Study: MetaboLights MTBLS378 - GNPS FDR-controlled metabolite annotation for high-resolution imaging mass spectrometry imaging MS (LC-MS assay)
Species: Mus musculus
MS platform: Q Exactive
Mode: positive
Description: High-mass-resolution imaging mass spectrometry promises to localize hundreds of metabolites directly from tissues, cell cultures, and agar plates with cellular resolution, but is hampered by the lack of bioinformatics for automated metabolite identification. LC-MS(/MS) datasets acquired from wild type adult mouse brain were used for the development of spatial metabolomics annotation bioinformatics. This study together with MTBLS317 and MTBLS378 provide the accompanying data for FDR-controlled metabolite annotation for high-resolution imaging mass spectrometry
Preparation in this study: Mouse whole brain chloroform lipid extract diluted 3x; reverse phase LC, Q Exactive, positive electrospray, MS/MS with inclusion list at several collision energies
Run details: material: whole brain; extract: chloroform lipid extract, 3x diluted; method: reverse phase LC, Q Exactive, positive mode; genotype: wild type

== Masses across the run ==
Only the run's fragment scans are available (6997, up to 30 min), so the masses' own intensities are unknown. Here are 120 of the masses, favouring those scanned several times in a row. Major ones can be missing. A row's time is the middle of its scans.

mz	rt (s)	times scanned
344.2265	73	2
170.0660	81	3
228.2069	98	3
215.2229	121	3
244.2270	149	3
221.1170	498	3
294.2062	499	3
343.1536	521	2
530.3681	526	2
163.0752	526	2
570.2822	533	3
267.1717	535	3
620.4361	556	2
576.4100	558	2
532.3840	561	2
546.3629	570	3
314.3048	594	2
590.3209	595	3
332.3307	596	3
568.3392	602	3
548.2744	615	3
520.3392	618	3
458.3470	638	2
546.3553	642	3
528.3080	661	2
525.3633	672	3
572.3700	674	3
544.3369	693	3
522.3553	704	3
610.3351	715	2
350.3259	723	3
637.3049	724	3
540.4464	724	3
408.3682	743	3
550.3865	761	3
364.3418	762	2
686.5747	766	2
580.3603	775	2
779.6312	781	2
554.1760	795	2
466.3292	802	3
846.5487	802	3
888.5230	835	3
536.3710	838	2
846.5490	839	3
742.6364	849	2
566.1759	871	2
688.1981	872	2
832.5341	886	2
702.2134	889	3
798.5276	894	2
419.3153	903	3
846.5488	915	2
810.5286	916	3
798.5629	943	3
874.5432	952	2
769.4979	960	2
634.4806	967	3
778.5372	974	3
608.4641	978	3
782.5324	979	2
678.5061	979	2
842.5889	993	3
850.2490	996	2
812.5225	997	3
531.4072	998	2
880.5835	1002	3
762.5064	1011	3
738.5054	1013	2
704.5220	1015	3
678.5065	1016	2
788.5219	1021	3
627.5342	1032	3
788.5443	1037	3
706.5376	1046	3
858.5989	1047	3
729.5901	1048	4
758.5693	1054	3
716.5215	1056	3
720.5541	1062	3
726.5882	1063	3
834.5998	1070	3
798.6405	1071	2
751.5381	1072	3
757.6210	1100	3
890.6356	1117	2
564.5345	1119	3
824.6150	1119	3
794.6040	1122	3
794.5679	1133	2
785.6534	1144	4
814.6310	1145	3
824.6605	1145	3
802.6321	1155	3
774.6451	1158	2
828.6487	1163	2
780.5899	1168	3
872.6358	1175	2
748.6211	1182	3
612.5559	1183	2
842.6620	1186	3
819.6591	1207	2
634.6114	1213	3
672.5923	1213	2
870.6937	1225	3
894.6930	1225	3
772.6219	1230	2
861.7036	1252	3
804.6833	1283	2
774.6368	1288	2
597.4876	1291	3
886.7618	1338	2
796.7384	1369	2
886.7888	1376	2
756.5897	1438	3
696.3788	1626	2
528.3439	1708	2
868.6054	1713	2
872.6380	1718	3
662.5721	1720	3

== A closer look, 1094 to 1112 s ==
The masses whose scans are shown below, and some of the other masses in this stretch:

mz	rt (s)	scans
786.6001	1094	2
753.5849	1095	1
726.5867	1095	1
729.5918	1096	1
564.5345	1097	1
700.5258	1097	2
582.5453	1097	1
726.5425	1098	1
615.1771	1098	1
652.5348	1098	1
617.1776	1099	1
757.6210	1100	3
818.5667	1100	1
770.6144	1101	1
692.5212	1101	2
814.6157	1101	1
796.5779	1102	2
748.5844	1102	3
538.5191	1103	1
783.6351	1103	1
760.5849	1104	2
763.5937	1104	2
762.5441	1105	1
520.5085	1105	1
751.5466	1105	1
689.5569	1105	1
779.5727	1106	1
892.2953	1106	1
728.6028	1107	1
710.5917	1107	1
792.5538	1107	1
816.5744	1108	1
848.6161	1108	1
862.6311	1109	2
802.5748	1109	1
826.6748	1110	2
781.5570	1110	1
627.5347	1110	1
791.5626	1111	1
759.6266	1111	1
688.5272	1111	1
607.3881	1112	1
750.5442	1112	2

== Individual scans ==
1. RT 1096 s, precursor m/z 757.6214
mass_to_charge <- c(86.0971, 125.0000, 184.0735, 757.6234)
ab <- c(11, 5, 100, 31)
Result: SM 38:2;O2, C43H85N2O6P, [M+H]+; sphingomyelin by its class-specific fragments. Only the total of carbons and double bonds is known.
Peak formulas, by exact mass:
m/z 86.0971 C5H12N+
m/z 125.0000 C2H6O4P+
m/z 757.6234 C43H86N2O6P+ precursor

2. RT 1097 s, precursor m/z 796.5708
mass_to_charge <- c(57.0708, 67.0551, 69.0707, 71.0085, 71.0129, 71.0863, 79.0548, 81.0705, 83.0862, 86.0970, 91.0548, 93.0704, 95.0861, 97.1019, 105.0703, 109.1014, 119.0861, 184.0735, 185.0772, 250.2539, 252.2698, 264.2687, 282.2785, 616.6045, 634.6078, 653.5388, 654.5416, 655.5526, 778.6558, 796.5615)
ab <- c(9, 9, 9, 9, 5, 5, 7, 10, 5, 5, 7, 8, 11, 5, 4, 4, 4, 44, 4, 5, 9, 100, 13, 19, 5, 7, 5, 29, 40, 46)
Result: Losses from the precursor: C2H8NO4P to 655.5526. Low-mass fragments fit 95.0861 C7H11+, 93.0704 C7H9+, 91.0548 C7H7+, 86.0970 C5H12N+, 83.0862 C6H11+, 81.0705 C6H9+, 79.0548 C6H7+, 71.0863 C5H11+, 69.0707 C5H9+, 67.0551 C5H7+.

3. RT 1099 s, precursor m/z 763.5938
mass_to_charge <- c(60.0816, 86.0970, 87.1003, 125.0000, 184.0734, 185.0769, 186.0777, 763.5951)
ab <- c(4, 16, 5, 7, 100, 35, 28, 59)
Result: Best ion formula, uncertain: C41H84N2O8P+. (p = 0.68).
Peak formulas, by exact mass:
m/z 60.0816 C3H10N+
m/z 86.0970 C5H12N+
m/z 125.0000 C2H6O4P+
m/z 763.5951 C41H84N2O8P+ precursor

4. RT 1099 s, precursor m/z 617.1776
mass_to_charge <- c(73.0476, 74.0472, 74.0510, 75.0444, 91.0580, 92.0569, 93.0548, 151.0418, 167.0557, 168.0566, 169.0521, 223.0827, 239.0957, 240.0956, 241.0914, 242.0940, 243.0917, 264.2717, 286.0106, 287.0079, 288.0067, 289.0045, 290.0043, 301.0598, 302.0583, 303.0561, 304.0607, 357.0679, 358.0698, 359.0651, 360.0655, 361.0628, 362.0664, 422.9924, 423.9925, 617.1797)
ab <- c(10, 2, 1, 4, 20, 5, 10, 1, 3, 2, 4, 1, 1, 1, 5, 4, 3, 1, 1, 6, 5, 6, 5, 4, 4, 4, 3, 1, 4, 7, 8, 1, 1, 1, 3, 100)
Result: Low-mass fragments fit 93.0548 C3H9O3+, 75.0444 C3H7O2+.

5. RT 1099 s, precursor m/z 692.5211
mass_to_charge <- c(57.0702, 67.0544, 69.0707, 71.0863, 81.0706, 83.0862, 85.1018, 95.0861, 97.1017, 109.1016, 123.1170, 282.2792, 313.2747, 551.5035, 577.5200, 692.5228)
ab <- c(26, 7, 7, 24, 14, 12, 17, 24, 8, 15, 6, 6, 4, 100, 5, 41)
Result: Lipid: PE 32:0 (C37H74NO8P, [M+H]+). Only the total of carbons and double bonds is known.
Peak formulas, by exact mass:
m/z 57.0702 C4H9+
m/z 67.0544 C5H7+
m/z 69.0707 C5H9+
m/z 71.0863 C5H11+
m/z 81.0706 C6H9+
m/z 83.0862 C6H11+
m/z 85.1018 C6H13+
m/z 95.0861 C7H11+
m/z 97.1017 C7H13+
m/z 109.1016 C8H13+
m/z 123.1170 C9H15+
m/z 282.2792 C18H36NO+
m/z 313.2747 C19H37O3+
m/z 551.5035 C35H67O4+
m/z 692.5228 C37H75NO8P+ precursor

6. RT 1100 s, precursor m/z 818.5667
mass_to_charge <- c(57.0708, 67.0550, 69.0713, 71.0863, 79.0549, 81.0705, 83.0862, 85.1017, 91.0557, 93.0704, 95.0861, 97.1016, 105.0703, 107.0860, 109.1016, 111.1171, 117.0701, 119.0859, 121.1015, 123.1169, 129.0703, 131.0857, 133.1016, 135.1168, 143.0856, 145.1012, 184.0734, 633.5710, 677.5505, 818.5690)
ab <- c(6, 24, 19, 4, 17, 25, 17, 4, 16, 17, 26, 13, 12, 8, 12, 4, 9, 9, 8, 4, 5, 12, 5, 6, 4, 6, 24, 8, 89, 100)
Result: Ion formula C47H81NO8P+; adduct and structure open. (p = 0.96). Likely class: Glycerophospholipids.
Peak formulas, by exact mass:
m/z 57.0708 C4H9+
m/z 67.0550 C5H7+
m/z 71.0863 C5H11+
m/z 79.0549 C6H7+
m/z 81.0705 C6H9+
m/z 83.0862 C6H11+
m/z 85.1017 C6H13+
m/z 93.0704 C7H9+
m/z 95.0861 C7H11+
m/z 97.1016 C7H13+
m/z 105.0703 C8H9+
m/z 107.0860 C8H11+
m/z 109.1016 C8H13+
m/z 111.1171 C8H15+
m/z 117.0701 C9H9+
m/z 119.0859 C9H11+
m/z 121.1015 C9H13+
m/z 123.1169 C9H15+
m/z 129.0703 C10H9+
m/z 131.0857 C10H11+
m/z 133.1016 C10H13+
m/z 135.1168 C10H15+
m/z 143.0856 C11H11+
m/z 145.1012 C11H13+
m/z 818.5690 C47H81NO8P+ precursor

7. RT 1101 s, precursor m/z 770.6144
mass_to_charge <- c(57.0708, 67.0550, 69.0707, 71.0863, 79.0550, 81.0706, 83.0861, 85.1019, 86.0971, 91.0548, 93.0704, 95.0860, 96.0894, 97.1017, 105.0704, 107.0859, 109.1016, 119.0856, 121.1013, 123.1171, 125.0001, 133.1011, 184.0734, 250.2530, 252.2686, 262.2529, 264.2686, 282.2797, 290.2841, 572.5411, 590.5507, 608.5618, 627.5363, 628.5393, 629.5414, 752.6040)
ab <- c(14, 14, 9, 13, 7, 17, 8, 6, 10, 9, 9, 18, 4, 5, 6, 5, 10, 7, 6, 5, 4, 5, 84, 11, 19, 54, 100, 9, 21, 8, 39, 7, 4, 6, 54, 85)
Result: Low-mass fragments fit 123.1171 C9H15+, 121.1013 C9H13+, 119.0856 C9H11+, 109.1016 C8H13+, 105.0704 C8H9+, 97.1017 C7H13+, 95.0860 C7H11+, 93.0704 C7H9+, 91.0548 C7H7+, 86.0971 C5H12N+, 85.1019 C6H13+, 83.0861 C6H11+, 81.0706 C6H9+, 79.0550 C6H7+, 71.0863 C5H11+, 69.0707 C5H9+, 67.0550 C5H7+.

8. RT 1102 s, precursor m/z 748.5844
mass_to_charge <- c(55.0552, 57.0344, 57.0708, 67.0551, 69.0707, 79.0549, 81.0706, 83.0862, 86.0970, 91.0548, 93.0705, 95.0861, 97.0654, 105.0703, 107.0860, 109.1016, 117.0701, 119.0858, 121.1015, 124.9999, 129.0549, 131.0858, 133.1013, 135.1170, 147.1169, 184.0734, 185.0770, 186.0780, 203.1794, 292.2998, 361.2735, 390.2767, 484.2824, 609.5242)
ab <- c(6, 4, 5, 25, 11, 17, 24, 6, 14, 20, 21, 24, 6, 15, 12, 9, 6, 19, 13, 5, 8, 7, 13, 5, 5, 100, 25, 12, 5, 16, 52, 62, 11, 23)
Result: phosphatidylcholine; PC 33:0; C41H82NO8P; [M+H]+.
Peak formulas, by exact mass:
m/z 55.0552 C4H7+
m/z 57.0344 C3H5O+
m/z 57.0708 C4H9+
m/z 67.0551 C5H7+
m/z 69.0707 C5H9+
m/z 79.0549 C6H7+
m/z 81.0706 C6H9+
m/z 83.0862 C6H11+
m/z 86.0970 C5H12N+
m/z 91.0548 C7H7+
m/z 93.0705 C7H9+
m/z 95.0861 C7H11+
m/z 97.0654 C6H9O+
m/z 105.0703 C8H9+
m/z 107.0860 C8H11+
m/z 109.1016 C8H13+
m/z 117.0701 C9H9+
m/z 119.0858 C9H11+
m/z 121.1015 C9H13+
m/z 124.9999 C2H6O4P+
m/z 129.0549 C6H9O3+
m/z 131.0858 C10H11+
m/z 133.1013 C10H13+
m/z 135.1170 C10H15+
m/z 147.1169 C11H15+
m/z 203.1794 C15H23+
m/z 390.2767 C24H38O4+•
m/z 609.5242 C34H74O6P+

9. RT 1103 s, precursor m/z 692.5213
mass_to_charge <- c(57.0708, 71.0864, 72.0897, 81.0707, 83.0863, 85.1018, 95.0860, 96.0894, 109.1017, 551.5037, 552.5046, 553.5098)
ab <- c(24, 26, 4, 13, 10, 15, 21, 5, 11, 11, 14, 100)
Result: Likely formula C37H74NO8P ([M+H]+, ion C37H75NO8P+). (p = 0.90). Likely class: Glycerophospholipids.
Peak formulas, by exact mass:
m/z 57.0708 C4H9+
m/z 71.0864 C5H11+
m/z 81.0707 C6H9+
m/z 83.0863 C6H11+
m/z 85.1018 C6H13+
m/z 95.0860 C7H11+
m/z 109.1017 C8H13+
m/z 551.5037 C35H67O4+

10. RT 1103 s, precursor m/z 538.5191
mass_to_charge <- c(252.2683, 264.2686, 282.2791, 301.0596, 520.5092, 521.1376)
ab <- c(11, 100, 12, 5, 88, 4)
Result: [M+H]+ of Cer 18:1;O2/16:0, C34H67NO3 (rule-based lipid annotation). Double-bond positions are not determined.
Peak formulas, by exact mass:
m/z 264.2686 C18H34N+
m/z 282.2791 C18H36NO+
m/z 520.5092 C34H66NO2+

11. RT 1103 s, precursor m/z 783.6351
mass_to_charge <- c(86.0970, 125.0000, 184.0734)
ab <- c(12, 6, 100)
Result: Lipid: SM 40:3;O2 (C45H87N2O6P, [M+H]+). Sum composition; the individual chains are not resolved.
Peak formulas, by exact mass:
m/z 86.0970 C5H12N+
m/z 125.0000 C2H6O4P+

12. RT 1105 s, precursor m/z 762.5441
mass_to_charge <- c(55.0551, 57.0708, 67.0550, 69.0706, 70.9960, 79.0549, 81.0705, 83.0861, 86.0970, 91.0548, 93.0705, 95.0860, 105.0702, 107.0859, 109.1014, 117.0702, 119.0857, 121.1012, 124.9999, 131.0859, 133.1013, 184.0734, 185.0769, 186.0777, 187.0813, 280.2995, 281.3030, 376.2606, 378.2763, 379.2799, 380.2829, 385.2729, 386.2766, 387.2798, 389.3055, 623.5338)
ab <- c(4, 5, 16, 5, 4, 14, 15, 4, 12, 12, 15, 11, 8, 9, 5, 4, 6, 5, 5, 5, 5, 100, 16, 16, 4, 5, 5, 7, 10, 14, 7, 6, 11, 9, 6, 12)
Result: [M+H]+ of PC O-36:7, C44H76NO7P (rule-based lipid annotation).
Peak formulas, by exact mass:
m/z 55.0551 C4H7+
m/z 57.0708 C4H9+
m/z 67.0550 C5H7+
m/z 69.0706 C5H9+
m/z 79.0549 C6H7+
m/z 81.0705 C6H9+
m/z 83.0861 C6H11+
m/z 86.0970 C5H12N+
m/z 91.0548 C7H7+
m/z 93.0705 C7H9+
m/z 95.0860 C7H11+
m/z 105.0702 C8H9+
m/z 107.0859 C8H11+
m/z 109.1014 C8H13+
m/z 117.0702 C9H9+
m/z 119.0857 C9H11+
m/z 121.1012 C9H13+
m/z 124.9999 C2H6O4P+
m/z 131.0859 C10H11+
m/z 133.1013 C10H13+
m/z 385.2729 C18H42O6P+
m/z 389.3055 C25H41O3+

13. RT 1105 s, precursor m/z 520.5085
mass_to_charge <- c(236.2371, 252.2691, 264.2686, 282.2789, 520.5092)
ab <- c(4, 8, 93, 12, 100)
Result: Appears at about the same time as scan 10, and together they fit one molecule, C34H67NO3, as [M+H]+ there and [M+H-H2O]+ here. That would make the ion C34H66NO2+.
Peak formulas, by exact mass:
m/z 252.2691 C17H34N+
m/z 264.2686 C18H34N+
m/z 520.5092 C34H66NO2+ precursor

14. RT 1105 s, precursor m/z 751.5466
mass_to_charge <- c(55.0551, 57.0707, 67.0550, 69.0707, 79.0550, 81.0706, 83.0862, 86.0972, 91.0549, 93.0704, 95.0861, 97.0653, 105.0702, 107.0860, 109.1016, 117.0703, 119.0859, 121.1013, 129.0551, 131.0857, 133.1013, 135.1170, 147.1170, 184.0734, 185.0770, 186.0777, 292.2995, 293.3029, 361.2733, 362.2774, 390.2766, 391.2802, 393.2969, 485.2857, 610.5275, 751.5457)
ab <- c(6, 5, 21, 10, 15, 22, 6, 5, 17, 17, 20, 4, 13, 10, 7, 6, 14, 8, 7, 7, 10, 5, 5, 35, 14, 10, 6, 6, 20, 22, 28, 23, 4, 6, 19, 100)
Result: Ion formula C43H77NO7P+; adduct and structure open. (p = 0.97) Likely class: Glycerophospholipids. The selected precursor is its M+1 isotope peak.

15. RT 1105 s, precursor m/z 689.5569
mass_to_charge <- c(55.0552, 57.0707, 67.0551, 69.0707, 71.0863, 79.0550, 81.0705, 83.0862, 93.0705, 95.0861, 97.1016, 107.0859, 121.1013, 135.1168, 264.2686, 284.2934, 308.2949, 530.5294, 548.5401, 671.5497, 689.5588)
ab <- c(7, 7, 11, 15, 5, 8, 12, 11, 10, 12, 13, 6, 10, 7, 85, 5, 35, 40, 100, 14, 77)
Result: A weak lead: PE-Cer 36:1;O2, C38H77N2O6P, [M+H]+. (p = 0.54).
Peak formulas, by exact mass:
m/z 55.0552 C4H7+
m/z 57.0707 C4H9+
m/z 67.0551 C5H7+
m/z 69.0707 C5H9+
m/z 71.0863 C5H11+
m/z 79.0550 C6H7+
m/z 81.0705 C6H9+
m/z 83.0862 C6H11+
m/z 93.0705 C7H9+
m/z 95.0861 C7H11+
m/z 97.1016 C7H13+
m/z 107.0859 C8H11+
m/z 121.1013 C9H13+
m/z 135.1168 C10H15+
m/z 264.2686 C18H34N+
m/z 308.2949 C20H38NO+
m/z 548.5401 C36H70NO2+
m/z 671.5497 C38H76N2O5P+
m/z 689.5588 C38H78N2O6P+ precursor

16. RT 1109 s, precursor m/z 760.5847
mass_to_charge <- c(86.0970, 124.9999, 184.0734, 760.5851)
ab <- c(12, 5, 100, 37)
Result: phosphatidylcholine; PC 34:1; C42H82NO8P; [M+H]+.
Peak formulas, by exact mass:
m/z 86.0970 C5H12N+
m/z 124.9999 C2H6O4P+
m/z 760.5851 C42H83NO8P+ precursor

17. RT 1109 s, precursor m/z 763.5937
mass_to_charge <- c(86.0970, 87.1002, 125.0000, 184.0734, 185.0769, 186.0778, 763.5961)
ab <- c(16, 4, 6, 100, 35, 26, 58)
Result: Best ion formula, uncertain: C41H84N2O8P+. (p = 0.68).
Peak formulas, by exact mass:
m/z 86.0970 C5H12N+
m/z 125.0000 C2H6O4P+
m/z 763.5961 C41H84N2O8P+ precursor

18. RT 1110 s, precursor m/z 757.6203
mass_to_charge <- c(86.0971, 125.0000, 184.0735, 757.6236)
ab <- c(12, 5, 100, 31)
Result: [M+H]+ of SM 38:2;O2, C43H85N2O6P (rule-based lipid annotation). Sum composition; the individual chains are not resolved.
Peak formulas, by exact mass:
m/z 86.0971 C5H12N+
m/z 125.0000 C2H6O4P+
m/z 757.6236 C43H86N2O6P+ precursor

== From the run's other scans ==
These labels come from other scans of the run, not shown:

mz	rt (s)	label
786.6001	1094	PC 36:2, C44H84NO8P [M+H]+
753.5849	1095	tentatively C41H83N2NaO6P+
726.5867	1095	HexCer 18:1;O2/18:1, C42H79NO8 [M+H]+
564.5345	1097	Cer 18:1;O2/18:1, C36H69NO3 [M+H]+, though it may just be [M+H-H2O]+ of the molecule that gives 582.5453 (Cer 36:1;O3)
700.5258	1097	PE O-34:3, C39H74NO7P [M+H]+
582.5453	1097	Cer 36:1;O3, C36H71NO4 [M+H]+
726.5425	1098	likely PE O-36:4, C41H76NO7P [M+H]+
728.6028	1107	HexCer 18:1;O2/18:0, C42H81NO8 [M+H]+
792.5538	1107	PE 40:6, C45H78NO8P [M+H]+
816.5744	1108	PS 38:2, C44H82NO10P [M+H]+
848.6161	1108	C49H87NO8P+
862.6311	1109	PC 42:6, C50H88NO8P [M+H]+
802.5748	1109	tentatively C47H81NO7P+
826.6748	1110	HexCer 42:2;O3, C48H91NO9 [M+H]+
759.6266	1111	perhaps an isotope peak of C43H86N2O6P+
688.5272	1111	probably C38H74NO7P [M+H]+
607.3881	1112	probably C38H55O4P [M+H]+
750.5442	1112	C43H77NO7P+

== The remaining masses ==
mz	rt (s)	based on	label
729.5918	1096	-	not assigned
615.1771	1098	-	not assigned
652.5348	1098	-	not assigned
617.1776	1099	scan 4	not assigned
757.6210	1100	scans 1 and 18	SM 38:2;O2, C43H85N2O6P [M+H]+
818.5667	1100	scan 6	C47H81NO8P+
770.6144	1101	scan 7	not assigned
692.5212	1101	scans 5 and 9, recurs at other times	PE 32:0, C37H74NO8P [M+H]+ (perhaps background, or a peak's tail)
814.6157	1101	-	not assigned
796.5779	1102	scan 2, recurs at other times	not assigned (perhaps background, or a peak's tail)
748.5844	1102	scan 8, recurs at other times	PC 33:0, C41H82NO8P [M+H]+ (perhaps background, or a peak's tail)
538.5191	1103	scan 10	Cer 18:1;O2/16:0, C34H67NO3 [M+H]+
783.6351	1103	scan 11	SM 40:3;O2, C45H87N2O6P [M+H]+
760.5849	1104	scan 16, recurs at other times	PC 34:1, C42H82NO8P [M+H]+ (perhaps background, or a peak's tail)
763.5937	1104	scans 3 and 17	tentatively C41H84N2O8P+
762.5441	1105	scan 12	PC O-36:7, C44H76NO7P [M+H]+
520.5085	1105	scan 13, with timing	probably [M+H-H2O]+ of the molecule that gives 538.5191 (Cer 18:1;O2/16:0)
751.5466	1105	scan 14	perhaps an isotope peak of C43H77NO7P+
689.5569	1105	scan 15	tentatively PE-Cer 36:1;O2, C38H77N2O6P [M+H]+
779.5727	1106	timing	probably [M+NH4]+ of the molecule that gives 762.5441 (PC O-36:7)
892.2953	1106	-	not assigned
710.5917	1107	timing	probably [M+H-H2O]+ of the molecule that gives 728.6028 (HexCer 18:1;O2/18:0)
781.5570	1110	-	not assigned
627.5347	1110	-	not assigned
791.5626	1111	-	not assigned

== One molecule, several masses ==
- At 1103 s, 2 masses probably come from one molecule, Cer 18:1;O2/16:0 (C34H67NO3): 538.5191 [M+H]+ and 520.5085 [M+H-H2O]+.
- At 1105 s, 2 masses probably come from one molecule, PC O-36:7 (C44H76NO7P): 762.5441 [M+H]+ and 779.5727 [M+NH4]+.
- At 1107 s, 2 masses probably come from one molecule, HexCer 18:1;O2/18:0 (C42H81NO8): 728.6028 [M+H]+ and 710.5917 [M+H-H2O]+.